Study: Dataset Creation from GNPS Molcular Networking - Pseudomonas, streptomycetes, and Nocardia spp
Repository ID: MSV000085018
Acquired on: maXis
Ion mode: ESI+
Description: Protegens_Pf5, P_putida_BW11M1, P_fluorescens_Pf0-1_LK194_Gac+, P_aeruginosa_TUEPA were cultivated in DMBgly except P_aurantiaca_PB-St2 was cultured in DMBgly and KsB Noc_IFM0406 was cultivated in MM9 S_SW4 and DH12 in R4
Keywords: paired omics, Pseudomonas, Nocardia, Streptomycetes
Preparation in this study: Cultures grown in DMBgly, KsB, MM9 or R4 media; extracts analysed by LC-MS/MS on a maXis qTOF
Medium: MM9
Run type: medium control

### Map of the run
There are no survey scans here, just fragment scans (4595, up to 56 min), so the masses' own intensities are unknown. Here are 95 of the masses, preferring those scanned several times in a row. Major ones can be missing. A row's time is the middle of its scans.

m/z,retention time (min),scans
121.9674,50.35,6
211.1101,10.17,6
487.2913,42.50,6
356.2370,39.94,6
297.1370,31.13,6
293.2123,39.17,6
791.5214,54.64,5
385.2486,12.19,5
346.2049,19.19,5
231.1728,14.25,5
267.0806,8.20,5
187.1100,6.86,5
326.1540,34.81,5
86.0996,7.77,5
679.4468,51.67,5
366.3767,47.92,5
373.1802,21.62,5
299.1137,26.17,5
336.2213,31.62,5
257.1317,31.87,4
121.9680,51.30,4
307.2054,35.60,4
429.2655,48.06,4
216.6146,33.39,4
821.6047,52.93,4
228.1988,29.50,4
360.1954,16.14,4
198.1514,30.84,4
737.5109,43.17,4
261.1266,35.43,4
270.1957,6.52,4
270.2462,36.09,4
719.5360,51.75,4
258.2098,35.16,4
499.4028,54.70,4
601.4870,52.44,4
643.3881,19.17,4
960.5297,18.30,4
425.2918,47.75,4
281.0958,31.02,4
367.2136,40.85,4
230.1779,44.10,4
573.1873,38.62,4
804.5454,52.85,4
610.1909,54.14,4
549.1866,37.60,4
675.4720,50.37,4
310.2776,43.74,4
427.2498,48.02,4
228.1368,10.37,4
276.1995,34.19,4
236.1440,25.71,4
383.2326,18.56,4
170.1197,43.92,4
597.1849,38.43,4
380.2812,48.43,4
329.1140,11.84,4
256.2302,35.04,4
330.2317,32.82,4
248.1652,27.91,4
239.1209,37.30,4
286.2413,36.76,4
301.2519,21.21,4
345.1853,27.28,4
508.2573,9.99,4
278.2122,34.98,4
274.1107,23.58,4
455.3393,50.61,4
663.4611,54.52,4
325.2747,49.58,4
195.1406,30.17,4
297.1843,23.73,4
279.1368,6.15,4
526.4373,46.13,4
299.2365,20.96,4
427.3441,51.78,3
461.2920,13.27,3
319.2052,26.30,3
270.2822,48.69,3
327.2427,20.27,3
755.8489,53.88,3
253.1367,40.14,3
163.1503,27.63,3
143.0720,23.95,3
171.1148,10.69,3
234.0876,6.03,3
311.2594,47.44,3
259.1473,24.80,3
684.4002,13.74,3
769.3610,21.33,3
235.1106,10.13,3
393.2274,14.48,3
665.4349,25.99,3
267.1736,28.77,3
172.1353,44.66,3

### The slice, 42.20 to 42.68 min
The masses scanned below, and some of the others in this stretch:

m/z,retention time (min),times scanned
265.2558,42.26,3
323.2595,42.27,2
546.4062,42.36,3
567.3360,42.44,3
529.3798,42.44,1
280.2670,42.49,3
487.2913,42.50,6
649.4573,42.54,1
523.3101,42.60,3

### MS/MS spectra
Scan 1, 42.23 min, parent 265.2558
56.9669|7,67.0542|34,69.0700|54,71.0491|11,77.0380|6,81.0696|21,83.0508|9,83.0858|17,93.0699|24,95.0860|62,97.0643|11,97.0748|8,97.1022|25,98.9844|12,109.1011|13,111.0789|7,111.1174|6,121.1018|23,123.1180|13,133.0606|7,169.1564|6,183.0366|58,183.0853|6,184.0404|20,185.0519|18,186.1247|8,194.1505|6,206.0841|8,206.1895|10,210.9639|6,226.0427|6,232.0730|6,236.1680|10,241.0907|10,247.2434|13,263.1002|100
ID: Fragment formulas: 95.0860 C7H11+, 69.0700 C5H9+, 67.0542 C5H7+. Ion formula C18H33O+; adduct and structure open. (p = 0.97) Class: Fatty Acyls.

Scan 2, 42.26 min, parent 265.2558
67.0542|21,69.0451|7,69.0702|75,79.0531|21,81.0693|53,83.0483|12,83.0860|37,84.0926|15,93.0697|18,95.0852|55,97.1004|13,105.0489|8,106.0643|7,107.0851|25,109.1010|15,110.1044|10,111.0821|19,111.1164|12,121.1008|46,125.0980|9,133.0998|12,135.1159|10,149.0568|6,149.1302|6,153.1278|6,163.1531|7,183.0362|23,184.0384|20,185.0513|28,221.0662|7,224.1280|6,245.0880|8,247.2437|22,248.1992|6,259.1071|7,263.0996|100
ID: Ion formula C18H33O+; adduct and structure open. (p = 0.97) Class: Fatty Acyls.

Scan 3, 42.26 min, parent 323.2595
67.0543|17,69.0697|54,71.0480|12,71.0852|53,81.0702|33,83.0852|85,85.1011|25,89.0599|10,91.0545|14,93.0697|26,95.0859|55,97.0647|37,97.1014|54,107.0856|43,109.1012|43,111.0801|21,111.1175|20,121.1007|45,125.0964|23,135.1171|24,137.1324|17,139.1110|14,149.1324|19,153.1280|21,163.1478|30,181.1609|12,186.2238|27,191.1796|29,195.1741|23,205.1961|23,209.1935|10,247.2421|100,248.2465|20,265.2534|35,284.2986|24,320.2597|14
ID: Best ion formula, uncertain: C18H36NaO3+. (p = 0.75).
Ranked candidates for C18H36O3 [M+Na]+: 18-hydroxyoctadecanoic acid, O=C(O)CCCCCCCCCCCCCCCCCO (24%); 10(S)-Hydroxyoctadecanoic acid, CCCCCCCCC(O)CCCCCCCCC(=O)O (11%); 9-hydroxy-octadecanoate, CCCCCCCCCC(O)CCCCCCCC(=O)O (4%); 11-Hydroxystearic acid, CCCCCCCC(O)CCCCCCCCCC(=O)O (4%); something else (57%)

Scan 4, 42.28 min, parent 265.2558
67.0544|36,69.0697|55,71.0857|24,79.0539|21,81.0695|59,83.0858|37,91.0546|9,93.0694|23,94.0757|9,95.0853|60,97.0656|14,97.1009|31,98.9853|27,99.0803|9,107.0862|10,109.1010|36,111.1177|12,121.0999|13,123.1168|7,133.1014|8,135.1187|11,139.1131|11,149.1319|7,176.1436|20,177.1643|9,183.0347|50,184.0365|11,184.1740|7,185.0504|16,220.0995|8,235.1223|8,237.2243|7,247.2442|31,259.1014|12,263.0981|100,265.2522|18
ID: Ion formula C18H33O+; adduct and structure open. (p = 0.97) Class: Fatty Acyls.

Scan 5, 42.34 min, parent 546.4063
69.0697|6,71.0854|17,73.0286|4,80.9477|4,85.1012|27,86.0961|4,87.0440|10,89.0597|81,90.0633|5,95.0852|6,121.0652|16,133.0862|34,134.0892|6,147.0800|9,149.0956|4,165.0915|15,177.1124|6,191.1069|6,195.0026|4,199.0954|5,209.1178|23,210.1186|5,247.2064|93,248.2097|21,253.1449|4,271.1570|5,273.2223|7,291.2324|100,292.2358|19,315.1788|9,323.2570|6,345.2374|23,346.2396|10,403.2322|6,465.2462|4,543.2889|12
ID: [M+NH4]+ of C29H52O8; a weak lead is CCCCCCCCCc1ccc(OCCOCCOCCOCCOCCOCCOCCO)cc1 or something close to it. (p = 0.51). Class: Benzene and substituted derivatives.
Ranked candidates for C29H52O8 [M+NH4]+: CCCCCCCCCc1ccc(OCCOCCOCCOCCOCCOCCOCCO)cc1 (21%); CCCCCCC(C)(C)c1ccc(OCCOCCOCCOCCOCCOCCOCCO)cc1 (18%); something else (61%)

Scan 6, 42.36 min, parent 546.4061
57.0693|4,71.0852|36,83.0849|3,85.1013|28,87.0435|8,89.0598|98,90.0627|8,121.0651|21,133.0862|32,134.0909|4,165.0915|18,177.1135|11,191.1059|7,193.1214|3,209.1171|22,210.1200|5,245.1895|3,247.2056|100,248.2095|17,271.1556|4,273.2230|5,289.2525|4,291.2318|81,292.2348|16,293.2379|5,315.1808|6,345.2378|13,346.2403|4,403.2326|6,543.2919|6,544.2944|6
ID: [M+NH4]+ of C29H52O8; a weak lead is CCCCCCCCCc1ccc(OCCOCCOCCOCCOCCOCCOCCO)cc1 or something close to it. (p = 0.52). Class: Benzene and substituted derivatives.
Ranked candidates for C29H52O8 [M+NH4]+: CCCCCCCCCc1ccc(OCCOCCOCCOCCOCCOCCOCCO)cc1 (21%); CCCCCCC(C)(C)c1ccc(OCCOCCOCCOCCOCCOCCOCCO)cc1 (18%); something else (61%)

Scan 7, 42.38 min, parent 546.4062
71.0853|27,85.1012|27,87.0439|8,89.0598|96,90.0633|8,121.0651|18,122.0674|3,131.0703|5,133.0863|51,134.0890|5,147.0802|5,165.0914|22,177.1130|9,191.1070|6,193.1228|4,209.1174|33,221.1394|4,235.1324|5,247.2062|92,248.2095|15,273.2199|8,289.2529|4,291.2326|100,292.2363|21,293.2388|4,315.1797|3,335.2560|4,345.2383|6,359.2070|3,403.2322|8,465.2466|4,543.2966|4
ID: Assigned product ions: 291.2326 C19H31O2+, 247.2062 C17H27O+, 209.1174 C12H17O3+, 165.0914 C10H13O2+, 85.1012 C6H13+, 71.0853 C5H11+. [M+NH4]+ of C29H52O8; a weak lead is CCCCCCCCCc1ccc(OCCOCCOCCOCCOCCOCCOCCO)cc1 or something close to it. (p = 0.52). Class: Benzene and substituted derivatives.
Ranked candidates for C29H52O8 [M+NH4]+: CCCCCCCCCc1ccc(OCCOCCOCCOCCOCCOCCOCCO)cc1 (22%); CCCCCCC(C)(C)c1ccc(OCCOCCOCCOCCOCCOCCOCCO)cc1 (18%); something else (60%)

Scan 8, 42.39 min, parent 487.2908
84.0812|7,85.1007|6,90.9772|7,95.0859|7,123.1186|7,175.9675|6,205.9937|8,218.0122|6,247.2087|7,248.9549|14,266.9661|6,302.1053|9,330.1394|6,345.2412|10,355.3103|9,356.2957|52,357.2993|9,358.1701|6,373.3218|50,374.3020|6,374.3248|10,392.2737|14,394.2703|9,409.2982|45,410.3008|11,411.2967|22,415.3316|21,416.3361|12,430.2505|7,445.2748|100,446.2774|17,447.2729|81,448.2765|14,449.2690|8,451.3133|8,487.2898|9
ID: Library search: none. Formula: undetermined. Neutral losses: C2H2O to 445.2748. Small ions: 95.0859 C7H11+, 85.1007 C6H13+, 84.0812 C5H10N+.

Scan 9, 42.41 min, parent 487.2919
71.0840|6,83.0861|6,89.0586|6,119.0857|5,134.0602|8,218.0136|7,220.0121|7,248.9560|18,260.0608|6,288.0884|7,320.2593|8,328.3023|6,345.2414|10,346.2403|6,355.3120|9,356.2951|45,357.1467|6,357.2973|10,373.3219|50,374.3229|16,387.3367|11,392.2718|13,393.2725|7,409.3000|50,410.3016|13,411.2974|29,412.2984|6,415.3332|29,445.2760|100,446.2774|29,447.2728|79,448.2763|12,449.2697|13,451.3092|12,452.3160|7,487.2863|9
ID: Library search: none. Formula: undetermined. Neutral losses: C2H2O to 445.2760. Small ions: 119.0857 C9H11+, 83.0861 C6H11+.

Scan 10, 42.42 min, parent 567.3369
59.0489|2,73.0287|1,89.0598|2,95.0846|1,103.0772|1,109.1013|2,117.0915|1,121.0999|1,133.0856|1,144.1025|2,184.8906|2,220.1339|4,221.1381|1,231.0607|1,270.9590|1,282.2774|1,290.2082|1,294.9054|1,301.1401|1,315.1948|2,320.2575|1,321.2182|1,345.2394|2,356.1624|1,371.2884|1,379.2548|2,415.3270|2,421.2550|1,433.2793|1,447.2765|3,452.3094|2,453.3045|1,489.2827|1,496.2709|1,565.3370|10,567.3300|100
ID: Elutes with scan 5, and the two masses fit one molecule, C29H52O8, as [M+NH4]+ there and [M+K]+ here. So this ion is probably C29H52KO8+.

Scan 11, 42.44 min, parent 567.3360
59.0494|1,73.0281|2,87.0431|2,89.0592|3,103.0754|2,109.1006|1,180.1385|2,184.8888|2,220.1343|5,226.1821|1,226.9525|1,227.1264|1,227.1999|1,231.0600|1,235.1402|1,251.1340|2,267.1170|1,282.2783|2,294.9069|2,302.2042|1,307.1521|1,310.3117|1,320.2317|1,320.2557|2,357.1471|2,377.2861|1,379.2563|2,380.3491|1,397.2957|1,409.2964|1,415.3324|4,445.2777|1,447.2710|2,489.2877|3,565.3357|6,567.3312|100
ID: Comes out with scan 5, and the two masses fit one molecule, C29H52O8, as [M+NH4]+ there and [M+K]+ here. So this ion is probably C29H52KO8+.

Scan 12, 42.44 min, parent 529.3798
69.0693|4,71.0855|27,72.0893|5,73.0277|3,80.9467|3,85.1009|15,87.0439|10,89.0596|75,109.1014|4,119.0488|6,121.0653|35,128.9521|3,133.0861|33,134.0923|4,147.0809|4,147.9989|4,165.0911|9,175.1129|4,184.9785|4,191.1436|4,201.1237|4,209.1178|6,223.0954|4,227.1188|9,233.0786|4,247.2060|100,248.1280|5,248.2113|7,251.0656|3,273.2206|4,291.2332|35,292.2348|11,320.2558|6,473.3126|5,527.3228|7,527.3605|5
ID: Appears at about the same time as scan 5, and together they fit one molecule, C29H52O8, as [M+NH4]+ there and [M+H]+ here. The ion is then C29H53O8+.
Ranked candidates for C29H52O8 [M+H]+: CCCCCCCCCc1ccc(OCCOCCOCCOCCOCCOCCOCCO)cc1 (38%); CC(C)CCCCCCc1ccc(OCCOCCOCCOCCOCCOCCOCCO)cc1 (3%); something else (59%)

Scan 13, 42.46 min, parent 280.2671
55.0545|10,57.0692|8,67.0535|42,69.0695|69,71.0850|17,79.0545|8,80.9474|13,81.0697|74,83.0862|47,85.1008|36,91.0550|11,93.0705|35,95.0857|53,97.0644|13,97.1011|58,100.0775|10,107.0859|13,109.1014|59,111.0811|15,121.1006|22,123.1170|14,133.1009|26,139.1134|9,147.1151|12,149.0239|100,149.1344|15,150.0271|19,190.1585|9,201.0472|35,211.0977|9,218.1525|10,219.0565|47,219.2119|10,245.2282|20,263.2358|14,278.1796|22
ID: Ion formula C18H34NO+; adduct and structure open. (p = 0.96)

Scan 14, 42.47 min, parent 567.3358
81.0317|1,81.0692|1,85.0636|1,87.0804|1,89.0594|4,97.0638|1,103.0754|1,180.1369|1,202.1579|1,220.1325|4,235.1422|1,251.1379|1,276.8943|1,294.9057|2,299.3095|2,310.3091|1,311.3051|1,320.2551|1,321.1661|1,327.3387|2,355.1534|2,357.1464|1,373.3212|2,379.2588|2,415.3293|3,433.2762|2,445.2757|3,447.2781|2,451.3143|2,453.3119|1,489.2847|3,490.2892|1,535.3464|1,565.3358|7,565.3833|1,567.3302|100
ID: Elutes with scan 5, and together they fit one molecule, C29H52O8, as [M+NH4]+ there and [M+K]+ here. From this scan alone: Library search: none. Formula: undetermined. Neutral losses: C6H6 to 489.2847. Small ions: 103.0754 C5H11O2+, 89.0594 C4H9O2+, 87.0804 C5H11O+.

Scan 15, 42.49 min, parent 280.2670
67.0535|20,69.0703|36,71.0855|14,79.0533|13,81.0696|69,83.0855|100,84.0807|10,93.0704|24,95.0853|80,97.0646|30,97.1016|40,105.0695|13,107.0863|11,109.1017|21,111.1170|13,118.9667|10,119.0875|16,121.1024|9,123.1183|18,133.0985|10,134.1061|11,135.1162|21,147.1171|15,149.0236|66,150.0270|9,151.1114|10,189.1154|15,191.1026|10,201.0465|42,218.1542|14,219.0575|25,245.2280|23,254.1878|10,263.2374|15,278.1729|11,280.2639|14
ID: Ion formula C18H34NO+; adduct and structure open. A better scan would help confirm this. (p = 0.94)

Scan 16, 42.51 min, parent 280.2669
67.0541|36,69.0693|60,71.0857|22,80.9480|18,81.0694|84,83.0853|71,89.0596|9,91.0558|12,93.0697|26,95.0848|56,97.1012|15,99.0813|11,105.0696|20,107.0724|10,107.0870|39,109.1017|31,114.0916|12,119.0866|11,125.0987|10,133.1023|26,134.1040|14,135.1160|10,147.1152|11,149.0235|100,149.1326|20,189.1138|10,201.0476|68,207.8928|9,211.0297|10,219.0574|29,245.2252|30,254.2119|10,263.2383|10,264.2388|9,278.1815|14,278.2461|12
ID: Fragments: 83.0853 C6H11+, 81.0694 C6H9+, 69.0693 C5H9+. Ion formula C18H34NO+; adduct and structure open. (p = 0.92)

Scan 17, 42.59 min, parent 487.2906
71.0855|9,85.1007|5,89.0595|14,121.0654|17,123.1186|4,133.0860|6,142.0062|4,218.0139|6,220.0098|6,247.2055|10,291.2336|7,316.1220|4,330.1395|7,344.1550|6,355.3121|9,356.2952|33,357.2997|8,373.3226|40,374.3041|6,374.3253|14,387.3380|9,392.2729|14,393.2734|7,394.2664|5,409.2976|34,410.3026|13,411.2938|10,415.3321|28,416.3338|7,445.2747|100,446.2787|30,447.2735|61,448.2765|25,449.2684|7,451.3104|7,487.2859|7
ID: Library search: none. Formula: undetermined. Neutral losses: C2H2O to 445.2747. Small ions: 133.0860 C6H13O3+, 121.0654 C8H9O+, 89.0595 C4H9O2+, 71.0855 C5H11+.

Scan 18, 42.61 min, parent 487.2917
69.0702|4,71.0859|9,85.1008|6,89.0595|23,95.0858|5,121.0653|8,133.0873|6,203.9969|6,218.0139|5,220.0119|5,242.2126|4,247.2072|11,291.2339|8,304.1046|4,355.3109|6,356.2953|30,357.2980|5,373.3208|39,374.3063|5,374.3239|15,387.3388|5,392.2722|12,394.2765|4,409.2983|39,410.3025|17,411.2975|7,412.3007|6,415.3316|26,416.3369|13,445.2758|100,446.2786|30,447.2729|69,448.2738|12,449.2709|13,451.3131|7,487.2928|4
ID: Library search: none. Formula: undetermined. Neutral losses: C2H2O to 445.2758. Small ions: 121.0653 C8H9O+, 89.0595 C4H9O2+, 85.1008 C6H13+, 71.0859 C5H11+.

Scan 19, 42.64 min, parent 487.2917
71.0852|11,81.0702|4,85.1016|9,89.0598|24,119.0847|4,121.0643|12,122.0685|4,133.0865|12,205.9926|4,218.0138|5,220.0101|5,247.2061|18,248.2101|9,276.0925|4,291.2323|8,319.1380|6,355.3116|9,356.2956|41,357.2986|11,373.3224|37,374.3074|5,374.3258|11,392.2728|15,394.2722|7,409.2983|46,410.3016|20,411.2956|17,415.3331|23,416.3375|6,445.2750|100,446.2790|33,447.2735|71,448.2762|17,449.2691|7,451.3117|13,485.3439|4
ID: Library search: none. Formula: undetermined. Neutral losses: HCl to 451.3117. Small ions: 133.0865 C6H13O3+, 89.0598 C4H9O2+, 85.1016 C6H13+, 71.0852 C5H11+.

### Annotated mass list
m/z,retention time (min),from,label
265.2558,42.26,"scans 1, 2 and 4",C18H33O+
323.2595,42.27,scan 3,tentatively C18H36NaO3+
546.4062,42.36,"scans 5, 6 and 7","tentatively CCCCCCCCCc1ccc(OCCOCCOCCOCCOCCOCCOCCO)cc1 or an isomer, C29H52O8 [M+NH4]+, usually a lab contaminant"
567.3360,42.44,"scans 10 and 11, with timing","probably [M+K]+ of the molecule that gives 546.4062 (tentatively CCCCCCCCCc1ccc(OCCOCCOCCOCCOCCOCCOCCO)cc1 or an isomer), usually a lab contaminant"
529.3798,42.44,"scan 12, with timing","probably [M+H]+ of the molecule that gives 546.4062 (tentatively CCCCCCCCCc1ccc(OCCOCCOCCOCCOCCOCCOCCO)cc1 or an isomer), usually a lab contaminant"
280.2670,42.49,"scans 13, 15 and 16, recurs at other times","C18H34NO+ (perhaps background, or a peak's tail)"
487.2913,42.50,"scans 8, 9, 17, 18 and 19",unknown
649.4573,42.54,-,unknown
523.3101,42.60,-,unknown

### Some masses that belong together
- At 42.36 min, 3 masses probably come from one molecule, tentatively CCCCCCCCCc1ccc(OCCOCCOCCOCCOCCOCCOCCO)cc1 or an isomer (C29H52O8), usually a lab contaminant: 546.4062 [M+NH4]+, 529.3798 [M+H]+ and 567.3360 [M+K]+.